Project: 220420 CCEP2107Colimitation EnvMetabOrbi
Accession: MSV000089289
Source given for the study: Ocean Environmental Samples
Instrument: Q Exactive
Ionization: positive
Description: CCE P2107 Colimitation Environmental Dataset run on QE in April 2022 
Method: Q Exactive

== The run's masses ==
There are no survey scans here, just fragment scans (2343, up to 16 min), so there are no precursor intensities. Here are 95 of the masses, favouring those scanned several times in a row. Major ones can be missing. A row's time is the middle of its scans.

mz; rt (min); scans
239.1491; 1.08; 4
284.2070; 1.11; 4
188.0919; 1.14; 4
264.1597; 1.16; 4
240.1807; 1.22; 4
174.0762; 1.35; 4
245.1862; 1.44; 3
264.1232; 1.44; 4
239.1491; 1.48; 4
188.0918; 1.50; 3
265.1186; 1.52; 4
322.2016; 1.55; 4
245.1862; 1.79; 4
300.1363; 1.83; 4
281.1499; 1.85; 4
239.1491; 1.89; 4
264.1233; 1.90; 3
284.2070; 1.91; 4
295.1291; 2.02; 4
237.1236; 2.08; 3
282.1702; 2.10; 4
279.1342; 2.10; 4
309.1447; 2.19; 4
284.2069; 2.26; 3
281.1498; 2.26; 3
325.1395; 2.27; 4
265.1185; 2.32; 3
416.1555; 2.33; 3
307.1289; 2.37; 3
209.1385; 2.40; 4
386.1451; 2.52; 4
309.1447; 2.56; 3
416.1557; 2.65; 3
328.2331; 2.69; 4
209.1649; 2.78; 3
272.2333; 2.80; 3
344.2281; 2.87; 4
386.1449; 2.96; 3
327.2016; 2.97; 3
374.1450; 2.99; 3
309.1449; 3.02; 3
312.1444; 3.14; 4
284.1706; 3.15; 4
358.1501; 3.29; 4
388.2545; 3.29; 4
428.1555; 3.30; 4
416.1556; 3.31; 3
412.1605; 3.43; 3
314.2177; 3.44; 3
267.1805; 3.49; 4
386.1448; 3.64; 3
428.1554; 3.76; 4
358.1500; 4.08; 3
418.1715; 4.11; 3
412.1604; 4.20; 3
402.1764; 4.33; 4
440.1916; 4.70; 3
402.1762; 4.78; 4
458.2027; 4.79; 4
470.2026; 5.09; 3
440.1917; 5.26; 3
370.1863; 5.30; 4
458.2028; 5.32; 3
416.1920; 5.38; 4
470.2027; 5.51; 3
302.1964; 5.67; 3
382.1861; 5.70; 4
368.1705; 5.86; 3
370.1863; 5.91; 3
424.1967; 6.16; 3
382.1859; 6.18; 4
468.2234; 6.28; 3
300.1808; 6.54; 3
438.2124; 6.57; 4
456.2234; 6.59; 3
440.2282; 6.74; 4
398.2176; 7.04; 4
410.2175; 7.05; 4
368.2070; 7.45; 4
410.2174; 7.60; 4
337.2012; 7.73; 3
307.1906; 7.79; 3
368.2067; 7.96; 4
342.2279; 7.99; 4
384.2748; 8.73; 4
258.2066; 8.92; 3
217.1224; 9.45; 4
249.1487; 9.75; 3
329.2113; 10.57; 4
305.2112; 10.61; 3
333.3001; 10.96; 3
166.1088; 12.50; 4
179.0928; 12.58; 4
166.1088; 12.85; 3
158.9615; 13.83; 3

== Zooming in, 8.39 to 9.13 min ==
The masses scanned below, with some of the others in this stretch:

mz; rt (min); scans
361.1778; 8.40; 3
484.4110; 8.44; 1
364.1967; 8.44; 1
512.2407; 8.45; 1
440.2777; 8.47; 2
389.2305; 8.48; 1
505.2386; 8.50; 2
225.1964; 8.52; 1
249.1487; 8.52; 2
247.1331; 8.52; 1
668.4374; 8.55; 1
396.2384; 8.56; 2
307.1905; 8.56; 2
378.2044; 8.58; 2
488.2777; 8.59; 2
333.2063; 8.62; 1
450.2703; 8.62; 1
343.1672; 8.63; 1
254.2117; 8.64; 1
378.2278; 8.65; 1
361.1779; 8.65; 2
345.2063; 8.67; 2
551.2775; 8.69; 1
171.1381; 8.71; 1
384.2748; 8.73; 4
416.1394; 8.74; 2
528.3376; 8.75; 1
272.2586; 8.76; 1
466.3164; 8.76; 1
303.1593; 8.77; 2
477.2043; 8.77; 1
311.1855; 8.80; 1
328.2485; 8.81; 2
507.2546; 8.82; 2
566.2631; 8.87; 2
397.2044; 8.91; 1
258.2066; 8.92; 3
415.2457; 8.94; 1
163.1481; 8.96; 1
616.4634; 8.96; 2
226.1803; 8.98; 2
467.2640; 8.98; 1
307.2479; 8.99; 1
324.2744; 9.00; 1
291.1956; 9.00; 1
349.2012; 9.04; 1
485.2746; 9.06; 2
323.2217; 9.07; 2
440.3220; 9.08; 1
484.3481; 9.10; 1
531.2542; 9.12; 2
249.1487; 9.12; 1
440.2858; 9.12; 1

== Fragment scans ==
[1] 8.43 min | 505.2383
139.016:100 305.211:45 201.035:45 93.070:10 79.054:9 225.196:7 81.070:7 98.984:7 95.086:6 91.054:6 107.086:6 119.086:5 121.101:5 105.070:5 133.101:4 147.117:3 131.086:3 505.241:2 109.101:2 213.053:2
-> By mass alone: 119.086 C9H11+, 107.086 C8H11+, 95.086 C7H11+, 93.070 C7H9+, 91.054 C7H7+, 81.070 C6H9+, 79.054 C6H7+.

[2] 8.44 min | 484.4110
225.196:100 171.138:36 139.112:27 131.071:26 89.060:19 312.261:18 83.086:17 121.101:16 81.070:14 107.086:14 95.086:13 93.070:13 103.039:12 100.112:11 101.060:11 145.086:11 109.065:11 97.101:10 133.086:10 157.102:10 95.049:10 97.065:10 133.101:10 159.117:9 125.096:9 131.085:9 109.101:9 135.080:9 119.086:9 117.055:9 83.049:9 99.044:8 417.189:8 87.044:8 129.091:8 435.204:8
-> Candidate ion formulas, none certain: C27H54N3O4+ 0.28. By mass alone: 171.138 C10H19O2+, 159.117 C12H15+, 157.102 C12H13+, 145.086 C7H13O3+, 139.112 C9H15O+, 133.101 C10H13+, 133.086 C6H13O3+, 131.085 C10H11+, 131.071 C6H11O3+, 129.091 C7H13O2+, 125.096 C8H13O+, 121.101 C9H13+, 119.086 C9H11+, 117.055 C5H9O3+, 109.101 C8H13+, 109.065 C7H9O+, 107.086 C8H11+, 103.039 C4H7O3+, 101.060 C5H9O2+, 100.112 C6H14N+, 99.044 C5H7O2+, 97.101 C7H13+, 97.065 C6H9O+, 95.086 C7H11+, 95.049 C6H7O+, 93.070 C7H9+, 89.060 C4H9O2+, 87.044 C4H7O2+, 83.086 C6H11+, 83.049 C5H7O+, 81.070 C6H9+. Possible markers: 89.060 (polyethylene glycol unit).

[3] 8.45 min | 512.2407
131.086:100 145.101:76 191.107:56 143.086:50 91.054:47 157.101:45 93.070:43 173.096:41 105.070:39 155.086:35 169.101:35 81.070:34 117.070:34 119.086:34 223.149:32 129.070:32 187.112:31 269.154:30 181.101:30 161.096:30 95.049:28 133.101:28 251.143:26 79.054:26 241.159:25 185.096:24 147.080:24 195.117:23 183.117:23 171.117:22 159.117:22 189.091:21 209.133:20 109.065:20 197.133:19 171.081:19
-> Candidate ion formulas, none certain: C25H39NO8P+ 0.51. Top candidate: [M+H]+ of C25H38NO8P. Assuming C25H39NO8P+: fragment formulas: 269.154 C18H21O2+, 251.143 C18H19O+, 241.159 C17H21O+, 223.149 C17H19+, 209.133 C16H17+, 197.133 C15H17+, 195.117 C15H15+, 191.107 C12H15O2+, 189.091 C12H13O2+, 187.112 C13H15O+, 185.096 C13H13O+, 183.117 C14H15+, 181.101 C14H13+, 173.096 C12H13O+, 171.117 C13H15+, 171.081 C12H11O+, 169.101 C13H13+, 161.096 C11H13O+, 159.117 C12H15+, 157.101 C12H13+, 155.086 C12H11+, 147.080 C10H11O+, 145.101 C11H13+, 143.086 C11H11+, 133.101 C10H13+, 131.086 C10H11+, 129.070 C10H9+, 119.086 C9H11+, 117.070 C9H9+, 109.065 C7H9O+, 105.070 C8H9+, 95.049 C6H7O+, 93.070 C7H9+, 91.054 C7H7+, 81.070 C6H9+, 79.054 C6H7+.

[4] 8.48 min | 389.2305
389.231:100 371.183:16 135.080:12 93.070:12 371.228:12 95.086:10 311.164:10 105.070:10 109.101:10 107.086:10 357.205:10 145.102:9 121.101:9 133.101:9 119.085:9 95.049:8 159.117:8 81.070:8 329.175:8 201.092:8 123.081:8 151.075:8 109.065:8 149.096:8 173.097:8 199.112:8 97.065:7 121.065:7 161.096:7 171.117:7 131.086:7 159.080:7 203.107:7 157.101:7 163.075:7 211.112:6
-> Ion C21H34NaO5+, likely [M+Na]+ of C21H34O5; structure open. Another ion of the same compound would help confirm this. Confidence 0.92.
Annotated peaks: 389.231: C21H34NaO5+ precursor; 211.112: C15H15O+; 203.107: C13H15O2+; 201.092: C13H13O2+; 199.112: C14H15O+; 173.097: C12H13O+; 171.117: C13H15+; 163.075: C10H11O2+; 161.096: C11H13O+; 159.117: C12H15+; 159.080: C11H11O+; 157.101: C12H13+; 151.075: C9H11O2+; 149.096: C10H13O+; 145.102: C11H13+; 135.080: C9H11O+; 133.101: C10H13+; 131.086: C10H11+; 123.081: C8H11O+; 121.101: C9H13+; 121.065: C8H9O+; 119.085: C9H11+; 109.101: C8H13+; 109.065: C7H9O+; 107.086: C8H11+; 105.070: C8H9+; 97.065: C6H9O+; 95.086: C7H11+; 95.049: C6H7O+; 93.070: C7H9+; 81.070: C6H9+

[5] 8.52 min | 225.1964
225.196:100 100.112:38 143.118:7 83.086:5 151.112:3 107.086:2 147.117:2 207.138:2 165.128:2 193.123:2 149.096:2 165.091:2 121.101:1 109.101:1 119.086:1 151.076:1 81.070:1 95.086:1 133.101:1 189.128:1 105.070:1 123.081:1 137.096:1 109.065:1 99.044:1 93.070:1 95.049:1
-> Likely Dicyclohexylurea, O=C(NC1CCCCC1)NC1CCCCC1 (C13H24N2O, [M+H]+). Confidence 0.71.
Annotated peaks: 225.196: C13H25N2O+ precursor; 165.128: C11H17O+; 151.112: C10H15O+; 147.117: C11H15+; 143.118: C7H15N2O+ (*NC(=O)NC1CCCCC1); 107.086: C8H11+; 100.112: C6H14N+ (*NC1CCCCC1); 83.086: C6H11+ (*C1CCCCC1)
Chance of each structure for C13H24N2O [M+H]+: 71% Dicyclohexylurea, O=C(NC1CCCCC1)NC1CCCCC1; 29% not listed

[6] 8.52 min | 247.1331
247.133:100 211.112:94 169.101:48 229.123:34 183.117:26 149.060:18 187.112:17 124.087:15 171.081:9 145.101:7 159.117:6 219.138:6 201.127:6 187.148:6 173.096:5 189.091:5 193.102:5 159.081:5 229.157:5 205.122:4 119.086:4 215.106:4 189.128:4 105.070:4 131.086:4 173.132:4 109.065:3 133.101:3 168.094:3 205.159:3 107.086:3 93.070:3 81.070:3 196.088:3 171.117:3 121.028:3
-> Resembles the [M+H]+ spectrum of 14-Hydroxy-Parthenolide (C=C1C(=O)OC2C1CCC(CO)=CCCC1(C)OC21, m/z 265.1434); the precursor differs by -H2O. (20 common, 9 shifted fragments) Ion formula C15H19O3+. The formula is firmer than the structure.
Annotated peaks: 247.133: C15H19O3+ precursor; 229.123: C15H17O2+; 219.138: C14H19O2+; 211.112: C15H15O+; 205.122: C13H17O2+; 201.127: C14H17O+; 193.102: C15H13+; 189.128: C13H17O+; 189.091: C12H13O2+; 187.112: C13H15O+; 183.117: C14H15+; 173.132: C13H17+; 173.096: C12H13O+; 171.117: C13H15+; 171.081: C12H11O+; 169.101: C13H13+; 159.117: C12H15+; 159.081: C11H11O+; 149.060: C9H9O2+; 145.101: C11H13+; 133.101: C10H13+; 131.086: C10H11+; 119.086: C9H11+; 107.086: C8H11+; 105.070: C8H9+; 93.070: C7H9+; 81.070: C6H9+

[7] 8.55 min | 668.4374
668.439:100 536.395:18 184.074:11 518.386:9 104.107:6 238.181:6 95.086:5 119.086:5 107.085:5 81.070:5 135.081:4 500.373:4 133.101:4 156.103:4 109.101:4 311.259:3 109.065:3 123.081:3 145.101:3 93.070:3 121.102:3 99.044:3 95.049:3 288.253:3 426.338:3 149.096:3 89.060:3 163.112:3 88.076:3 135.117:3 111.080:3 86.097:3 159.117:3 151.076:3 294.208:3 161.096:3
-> Neutral losses: C5H8O4 to 536.395. By mass alone: 159.117 C12H15+, 151.076 C9H11O2+, 149.096 C10H13O+, 145.101 C11H13+, 135.117 C10H15+, 135.081 C9H11O+, 133.101 C10H13+, 123.081 C8H11O+, 121.102 C9H13+, 119.086 C9H11+, 111.080 C7H11O+, 109.101 C8H13+, 109.065 C7H9O+, 107.085 C8H11+, 104.107 C5H14NO+, 99.044 C5H7O2+, 95.086 C7H11+, 95.049 C6H7O+, 93.070 C7H9+, 89.060 C4H9O2+, 88.076 C4H10NO+, 86.097 C5H12N+, 81.070 C6H9+. Possible markers: 104.107 (choline), 89.060 (polyethylene glycol unit).

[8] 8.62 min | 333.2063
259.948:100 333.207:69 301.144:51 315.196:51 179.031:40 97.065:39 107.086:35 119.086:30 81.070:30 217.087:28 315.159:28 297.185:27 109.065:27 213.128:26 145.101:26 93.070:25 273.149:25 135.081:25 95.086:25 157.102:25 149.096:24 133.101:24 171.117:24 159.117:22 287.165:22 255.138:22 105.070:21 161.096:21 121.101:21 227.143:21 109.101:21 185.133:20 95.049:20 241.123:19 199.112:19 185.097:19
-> Ion C20H29O4+, likely [M+H]+ of C20H28O4; structure open. Confidence 0.84.
Annotated peaks: 333.207: C20H29O4+ precursor; 315.196: C20H27O3+; 297.185: C20H25O2+; 287.165: C18H23O3+; 273.149: C17H21O3+; 255.138: C17H19O2+; 227.143: C16H19O+; 217.087: C13H13O3+; 213.128: C15H17O+; 199.112: C14H15O+; 185.133: C14H17+; 185.097: C13H13O+; 171.117: C13H15+; 161.096: C11H13O+; 159.117: C12H15+; 157.102: C12H13+; 149.096: C10H13O+; 145.101: C11H13+; 135.081: C9H11O+; 133.101: C10H13+; 121.101: C9H13+; 119.086: C9H11+; 109.101: C8H13+; 109.065: C7H9O+; 107.086: C8H11+; 105.070: C8H9+; 97.065: C6H9O+; 95.086: C7H11+; 95.049: C6H7O+; 93.070: C7H9+; 81.070: C6H9+

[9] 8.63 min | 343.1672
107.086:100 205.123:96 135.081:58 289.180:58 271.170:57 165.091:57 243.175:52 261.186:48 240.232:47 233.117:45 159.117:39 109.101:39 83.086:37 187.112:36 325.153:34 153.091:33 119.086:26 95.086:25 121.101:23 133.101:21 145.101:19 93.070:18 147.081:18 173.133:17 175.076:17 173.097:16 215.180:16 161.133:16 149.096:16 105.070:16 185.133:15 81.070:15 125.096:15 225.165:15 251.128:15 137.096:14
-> Candidate ion formulas, none certain: C17H28O5P+ 0.82. Assuming C17H28O5P+: peaks explained: 261.186 C17H25O2+, 243.175 C17H23O+, 215.180 C16H23+, 205.123 C13H17O2+, 187.112 C13H15O+, 185.133 C14H17+, 175.076 C11H11O2+, 173.133 C13H17+, 173.097 C12H13O+, 165.091 C10H13O2+, 161.133 C12H17+, 159.117 C12H15+, 153.091 C9H13O2+, 149.096 C10H13O+, 147.081 C10H11O+, 145.101 C11H13+, 137.096 C9H13O+, 135.081 C9H11O+, 133.101 C10H13+, 125.096 C8H13O+, 121.101 C9H13+, 119.086 C9H11+, 109.101 C8H13+, 107.086 C8H11+, 105.070 C8H9+, 95.086 C7H11+, 93.070 C7H9+, 83.086 C6H11+, 81.070 C6H9+.

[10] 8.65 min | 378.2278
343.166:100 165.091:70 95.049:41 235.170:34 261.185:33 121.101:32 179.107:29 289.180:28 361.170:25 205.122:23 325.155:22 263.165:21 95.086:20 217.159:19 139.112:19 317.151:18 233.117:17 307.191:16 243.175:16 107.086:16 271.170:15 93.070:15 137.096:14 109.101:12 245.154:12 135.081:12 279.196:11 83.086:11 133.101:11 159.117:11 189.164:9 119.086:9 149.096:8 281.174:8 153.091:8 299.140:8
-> The ion is C21H32NO5+. Confidence 0.91.
Annotated peaks: 307.191: C18H27O4+; 289.180: C18H25O3+; 281.174: C16H25O4+; 279.196: C17H27O3+; 271.170: C18H23O2+; 263.165: C16H23O3+; 261.185: C17H25O2+; 245.154: C16H21O2+; 243.175: C17H23O+; 235.170: C15H23O2+; 233.117: C14H17O3+; 217.159: C15H21O+; 205.122: C13H17O2+; 189.164: C14H21+; 179.107: C11H15O2+; 165.091: C10H13O2+; 159.117: C12H15+; 153.091: C9H13O2+; 149.096: C10H13O+; 139.112: C9H15O+; 137.096: C9H13O+; 135.081: C9H11O+; 133.101: C10H13+; 121.101: C9H13+; 119.086: C9H11+; 109.101: C8H13+; 107.086: C8H11+; 95.086: C7H11+; 95.049: C6H7O+; 93.070: C7H9+; 83.086: C6H11+

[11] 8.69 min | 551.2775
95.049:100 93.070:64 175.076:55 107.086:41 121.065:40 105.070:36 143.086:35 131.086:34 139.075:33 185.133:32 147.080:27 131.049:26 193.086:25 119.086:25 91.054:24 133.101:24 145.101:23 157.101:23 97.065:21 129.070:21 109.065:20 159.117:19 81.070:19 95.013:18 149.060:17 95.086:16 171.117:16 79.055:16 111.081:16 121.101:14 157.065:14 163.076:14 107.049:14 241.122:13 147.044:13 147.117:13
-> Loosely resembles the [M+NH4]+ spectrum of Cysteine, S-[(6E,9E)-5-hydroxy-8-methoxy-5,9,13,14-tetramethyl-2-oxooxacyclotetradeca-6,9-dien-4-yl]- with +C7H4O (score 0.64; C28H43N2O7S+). Candidate ion formulas, none certain: C29H44O8P+ 0.36. By mass alone: 171.117 C13H15+, 159.117 C12H15+, 157.101 C12H13+, 147.117 C11H15+, 145.101 C11H13+, 143.086 C11H11+, 139.075 C8H11O2+, 133.101 C10H13+, 131.086 C10H11+, 129.070 C10H9+, 121.101 C9H13+, 121.065 C8H9O+, 119.086 C9H11+, 111.081 C7H11O+, 109.065 C7H9O+, 107.086 C8H11+, 107.049 C7H7O+, 105.070 C8H9+, 97.065 C6H9O+, 95.086 C7H11+, 95.049 C6H7O+, 95.013 C5H3O2+, 93.070 C7H9+, 91.054 C7H7+, 81.070 C6H9+, 79.055 C6H7+. Possible markers: 91.054 (benzyl or tropylium).

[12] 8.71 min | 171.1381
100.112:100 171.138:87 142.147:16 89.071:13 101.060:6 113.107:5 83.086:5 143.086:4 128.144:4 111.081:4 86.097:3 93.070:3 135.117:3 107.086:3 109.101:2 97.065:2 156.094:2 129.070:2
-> Ion C10H19O2+, likely [M+H]+ of C10H18O2; structure open. Much of the strong signal is not assigned to this ion.

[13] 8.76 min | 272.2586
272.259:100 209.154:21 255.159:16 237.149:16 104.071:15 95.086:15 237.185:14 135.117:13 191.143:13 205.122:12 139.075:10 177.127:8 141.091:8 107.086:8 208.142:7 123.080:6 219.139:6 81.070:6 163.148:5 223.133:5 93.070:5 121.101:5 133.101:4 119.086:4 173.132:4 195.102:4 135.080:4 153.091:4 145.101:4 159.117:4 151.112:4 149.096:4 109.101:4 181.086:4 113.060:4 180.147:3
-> Tentative composition C16H34NO2+.

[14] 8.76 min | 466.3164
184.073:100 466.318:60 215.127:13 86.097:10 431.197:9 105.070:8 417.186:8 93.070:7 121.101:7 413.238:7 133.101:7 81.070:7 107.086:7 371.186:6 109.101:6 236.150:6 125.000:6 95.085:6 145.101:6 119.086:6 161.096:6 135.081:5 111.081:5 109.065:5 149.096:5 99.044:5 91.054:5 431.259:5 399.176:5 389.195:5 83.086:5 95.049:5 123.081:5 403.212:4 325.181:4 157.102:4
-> Candidate ion formulas, none certain: C26H44NO6+ 0.59. Assuming C26H44NO6+: peaks explained: 236.150 C10H22NO5+, 161.096 C11H13O+, 157.102 C12H13+, 149.096 C10H13O+, 145.101 C11H13+, 135.081 C9H11O+, 133.101 C10H13+, 123.081 C8H11O+, 121.101 C9H13+, 119.086 C9H11+, 111.081 C7H11O+, 109.101 C8H13+, 109.065 C7H9O+, 107.086 C8H11+, 105.070 C8H9+, 99.044 C5H7O2+, 95.085 C7H11+, 95.049 C6H7O+, 93.070 C7H9+, 91.054 C7H7+, 86.097 C5H12N+, 83.086 C6H11+, 81.070 C6H9+.

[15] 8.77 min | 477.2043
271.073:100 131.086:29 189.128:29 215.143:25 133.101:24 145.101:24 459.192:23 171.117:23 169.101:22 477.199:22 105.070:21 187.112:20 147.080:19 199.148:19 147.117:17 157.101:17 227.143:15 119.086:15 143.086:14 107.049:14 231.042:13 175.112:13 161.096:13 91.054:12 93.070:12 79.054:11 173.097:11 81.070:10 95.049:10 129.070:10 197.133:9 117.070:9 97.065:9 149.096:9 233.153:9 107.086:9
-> Candidate ion formulas, none certain: C25H34O7P+ 0.85. Top candidate: [M+H]+ of C25H33O7P. Assuming C25H34O7P+: assigned product ions: 271.073 C12H16O5P+, 233.153 C15H21O2+, 231.042 C9H12O5P+, 227.143 C16H19O+, 215.143 C15H19O+, 199.148 C15H19+, 197.133 C15H17+, 189.128 C13H17O+, 187.112 C13H15O+, 175.112 C12H15O+, 173.097 C12H13O+, 171.117 C13H15+, 169.101 C13H13+, 161.096 C11H13O+, 157.101 C12H13+, 149.096 C10H13O+, 147.117 C11H15+, 147.080 C10H11O+, 145.101 C11H13+, 143.086 C11H11+, 133.101 C10H13+, 131.086 C10H11+, 129.070 C10H9+, 119.086 C9H11+, 117.070 C9H9+, 107.086 C8H11+, 107.049 C7H7O+, 105.070 C8H9+, 97.065 C6H9O+, 95.049 C6H7O+, 93.070 C7H9+, 91.054 C7H7+, 81.070 C6H9+, 79.054 C6H7+.

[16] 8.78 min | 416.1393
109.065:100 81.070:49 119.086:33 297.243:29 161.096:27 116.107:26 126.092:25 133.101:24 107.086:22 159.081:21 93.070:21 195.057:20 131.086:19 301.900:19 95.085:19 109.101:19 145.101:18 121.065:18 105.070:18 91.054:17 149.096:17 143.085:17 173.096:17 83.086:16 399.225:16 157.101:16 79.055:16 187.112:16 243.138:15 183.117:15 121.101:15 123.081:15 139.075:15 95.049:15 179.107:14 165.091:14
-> Ion C20H28Cl2NO4+, likely [M+H]+ of C20H27Cl2NO4; structure open. This scan alone may not settle the call. Confidence 0.76.
Annotated peaks: 243.138: C16H19O2+; 195.057: C11H12ClO+; 187.112: C13H15O+; 183.117: C14H15+; 179.107: C11H15O2+; 173.096: C12H13O+; 165.091: C10H13O2+; 161.096: C11H13O+; 159.081: C11H11O+; 157.101: C12H13+; 149.096: C10H13O+; 145.101: C11H13+; 143.085: C11H11+; 139.075: C8H11O2+; 133.101: C10H13+; 131.086: C10H11+; 126.092: C7H12NO+; 123.081: C8H11O+; 121.101: C9H13+; 121.065: C8H9O+; 119.086: C9H11+; 116.107: C6H14NO+; 109.101: C8H13+; 109.065: C7H9O+; 107.086: C8H11+; 105.070: C8H9+; 95.085: C7H11+; 95.049: C6H7O+; 93.070: C7H9+; 91.054: C7H7+; 83.086: C6H11+; 81.070: C6H9+; 79.055: C6H7+

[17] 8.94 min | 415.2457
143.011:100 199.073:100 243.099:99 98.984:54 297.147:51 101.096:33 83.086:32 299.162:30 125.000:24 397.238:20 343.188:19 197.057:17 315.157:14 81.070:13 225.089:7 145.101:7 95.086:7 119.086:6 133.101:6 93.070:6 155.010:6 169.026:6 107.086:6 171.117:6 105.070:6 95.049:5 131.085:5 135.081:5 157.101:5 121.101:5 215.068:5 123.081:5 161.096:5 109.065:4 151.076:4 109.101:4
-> Level 3: C18H39O8P | [M+H]+ | CCCCOCCOP(=O)(OCCOCCCC)OCCOCCC(C)O or isomer.
Annotated peaks: 343.188: C14H32O7P+; 315.157: C12H28O7P+; 299.162: C12H28O6P+; 297.147: C12H26O6P+; 243.099: C8H20O6P+; 225.089: C8H18O5P+; 215.068: C6H16O6P+; 199.073: C6H16O5P+; 197.057: C6H14O5P+; 169.026: C4H10O5P+; 155.010: C3H8O5P+; 143.011: C2H8O5P+; 125.000: C2H6O4P+; 101.096: C6H13O+; 98.984: H4O4P+; 83.086: C6H11+; 81.070: C6H9+

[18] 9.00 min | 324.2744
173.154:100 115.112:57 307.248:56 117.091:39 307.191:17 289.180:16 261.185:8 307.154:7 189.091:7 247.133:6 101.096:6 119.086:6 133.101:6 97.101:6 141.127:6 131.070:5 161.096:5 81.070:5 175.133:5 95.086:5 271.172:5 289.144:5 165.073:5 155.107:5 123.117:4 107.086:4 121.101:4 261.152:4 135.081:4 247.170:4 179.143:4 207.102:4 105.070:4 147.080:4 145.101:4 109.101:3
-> Ion C16H38NO5+, likely [M+NH4]+ of C16H34O5; structure open. Confidence 0.98. Likely class: Organooxygen compounds.
Annotated peaks: 307.248: C16H35O5+; 175.133: C9H19O3+; 173.154: C10H21O2+; 155.107: C9H15O2+; 141.127: C9H17O+; 133.101: C10H13+; 131.070: C6H11O3+; 123.117: C9H15+; 121.101: C9H13+; 119.086: C9H11+; 117.091: C6H13O2+; 115.112: C7H15O+; 107.086: C8H11+; 101.096: C6H13O+; 97.101: C7H13+; 95.086: C7H11+; 81.070: C6H9+
Chance of each structure for C16H34O5 [M+NH4]+: 9% CCCCOCC(C)OCC(C)OCC(C)OCC(C)O; 8% 3-[3-[3-(3-butoxypropoxy)propoxy]propoxy]propan-1-ol, CCCCOCCCOCCCOCCCOCCCO; 83% not listed

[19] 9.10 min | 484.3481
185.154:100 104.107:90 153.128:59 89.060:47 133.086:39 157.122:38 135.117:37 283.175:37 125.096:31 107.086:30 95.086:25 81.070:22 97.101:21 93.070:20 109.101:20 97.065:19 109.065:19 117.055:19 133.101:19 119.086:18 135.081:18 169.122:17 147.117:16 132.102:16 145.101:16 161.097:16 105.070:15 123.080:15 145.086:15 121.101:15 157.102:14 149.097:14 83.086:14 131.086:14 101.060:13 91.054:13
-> Candidate ion formulas, none certain: C23H50NO9+ 0.62. Assuming C23H50NO9+: peaks explained: 283.175 C12H27O7+, 185.154 C11H21O2+, 169.122 C10H17O2+, 161.097 C11H13O+, 157.122 C9H17O2+, 157.102 C12H13+, 153.128 C10H17O+, 149.097 C10H13O+, 147.117 C11H15+, 145.101 C11H13+, 145.086 C7H13O3+, 135.117 C10H15+, 135.081 C9H11O+, 133.101 C10H13+, 133.086 C6H13O3+, 131.086 C10H11+, 125.096 C8H13O+, 123.080 C8H11O+, 121.101 C9H13+, 119.086 C9H11+, 117.055 C5H9O3+, 109.101 C8H13+, 109.065 C7H9O+, 107.086 C8H11+, 105.070 C8H9+, 101.060 C5H9O2+, 97.101 C7H13+, 97.065 C6H9O+, 95.086 C7H11+, 93.070 C7H9+, 91.054 C7H7+, 89.060 C4H9O2+, 83.086 C6H11+, 81.070 C6H9+.

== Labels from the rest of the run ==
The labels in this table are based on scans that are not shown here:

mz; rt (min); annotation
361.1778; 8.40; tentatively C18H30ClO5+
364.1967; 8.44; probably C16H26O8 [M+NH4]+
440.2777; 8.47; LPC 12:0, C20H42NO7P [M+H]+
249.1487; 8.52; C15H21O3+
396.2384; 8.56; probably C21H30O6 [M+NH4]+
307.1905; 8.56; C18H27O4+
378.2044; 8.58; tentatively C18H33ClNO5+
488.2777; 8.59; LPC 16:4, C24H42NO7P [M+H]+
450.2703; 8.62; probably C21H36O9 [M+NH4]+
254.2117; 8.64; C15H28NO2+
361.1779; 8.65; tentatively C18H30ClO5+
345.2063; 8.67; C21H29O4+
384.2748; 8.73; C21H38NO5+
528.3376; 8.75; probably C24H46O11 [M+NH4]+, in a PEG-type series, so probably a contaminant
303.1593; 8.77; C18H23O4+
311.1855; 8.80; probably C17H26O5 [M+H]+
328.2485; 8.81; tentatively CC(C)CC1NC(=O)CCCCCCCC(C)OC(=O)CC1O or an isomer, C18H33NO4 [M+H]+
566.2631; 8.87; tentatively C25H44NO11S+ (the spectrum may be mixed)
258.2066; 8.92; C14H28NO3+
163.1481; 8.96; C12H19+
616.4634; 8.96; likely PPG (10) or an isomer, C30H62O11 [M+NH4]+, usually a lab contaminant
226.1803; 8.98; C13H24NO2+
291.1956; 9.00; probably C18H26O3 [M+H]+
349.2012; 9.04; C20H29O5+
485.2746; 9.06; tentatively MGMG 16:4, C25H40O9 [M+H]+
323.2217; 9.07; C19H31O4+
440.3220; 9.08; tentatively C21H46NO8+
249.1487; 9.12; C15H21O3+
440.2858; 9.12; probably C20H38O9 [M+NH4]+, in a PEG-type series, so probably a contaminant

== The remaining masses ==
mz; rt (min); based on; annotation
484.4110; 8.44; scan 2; unlabelled
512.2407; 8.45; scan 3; unlabelled
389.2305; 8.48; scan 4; probably C21H34O5 [M+Na]+
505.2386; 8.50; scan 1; unlabelled
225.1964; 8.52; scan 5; likely Dicyclohexylurea, C13H24N2O [M+H]+, usually a lab contaminant
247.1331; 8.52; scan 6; C15H19O3+
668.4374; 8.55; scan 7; unlabelled
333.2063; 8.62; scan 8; probably C20H28O4 [M+H]+
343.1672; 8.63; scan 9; unlabelled
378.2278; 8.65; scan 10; C21H32NO5+
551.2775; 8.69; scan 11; unlabelled
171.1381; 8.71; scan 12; probably C10H18O2 [M+H]+ (the spectrum may be mixed)
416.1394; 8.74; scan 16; probably C20H27Cl2NO4 [M+H]+
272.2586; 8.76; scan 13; tentatively C16H34NO2+
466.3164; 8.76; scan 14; unlabelled
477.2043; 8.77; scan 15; unlabelled
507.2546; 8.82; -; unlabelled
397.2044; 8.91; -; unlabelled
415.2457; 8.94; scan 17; tentatively CCCCOCCOP(=O)(OCCOCCCC)OCCOCCC(C)O or an isomer, C18H39O8P [M+H]+, usually a lab contaminant
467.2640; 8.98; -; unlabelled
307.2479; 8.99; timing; probably [M+H]+ of the molecule that gives 324.2744 (C16H34O5)
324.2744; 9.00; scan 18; probably C16H34O5 [M+NH4]+
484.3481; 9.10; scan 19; unlabelled
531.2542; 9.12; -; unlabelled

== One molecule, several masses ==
- At 9.00 min, 2 masses probably come from one molecule, C16H34O5: 324.2744 [M+NH4]+ and 307.2479 [M+H]+.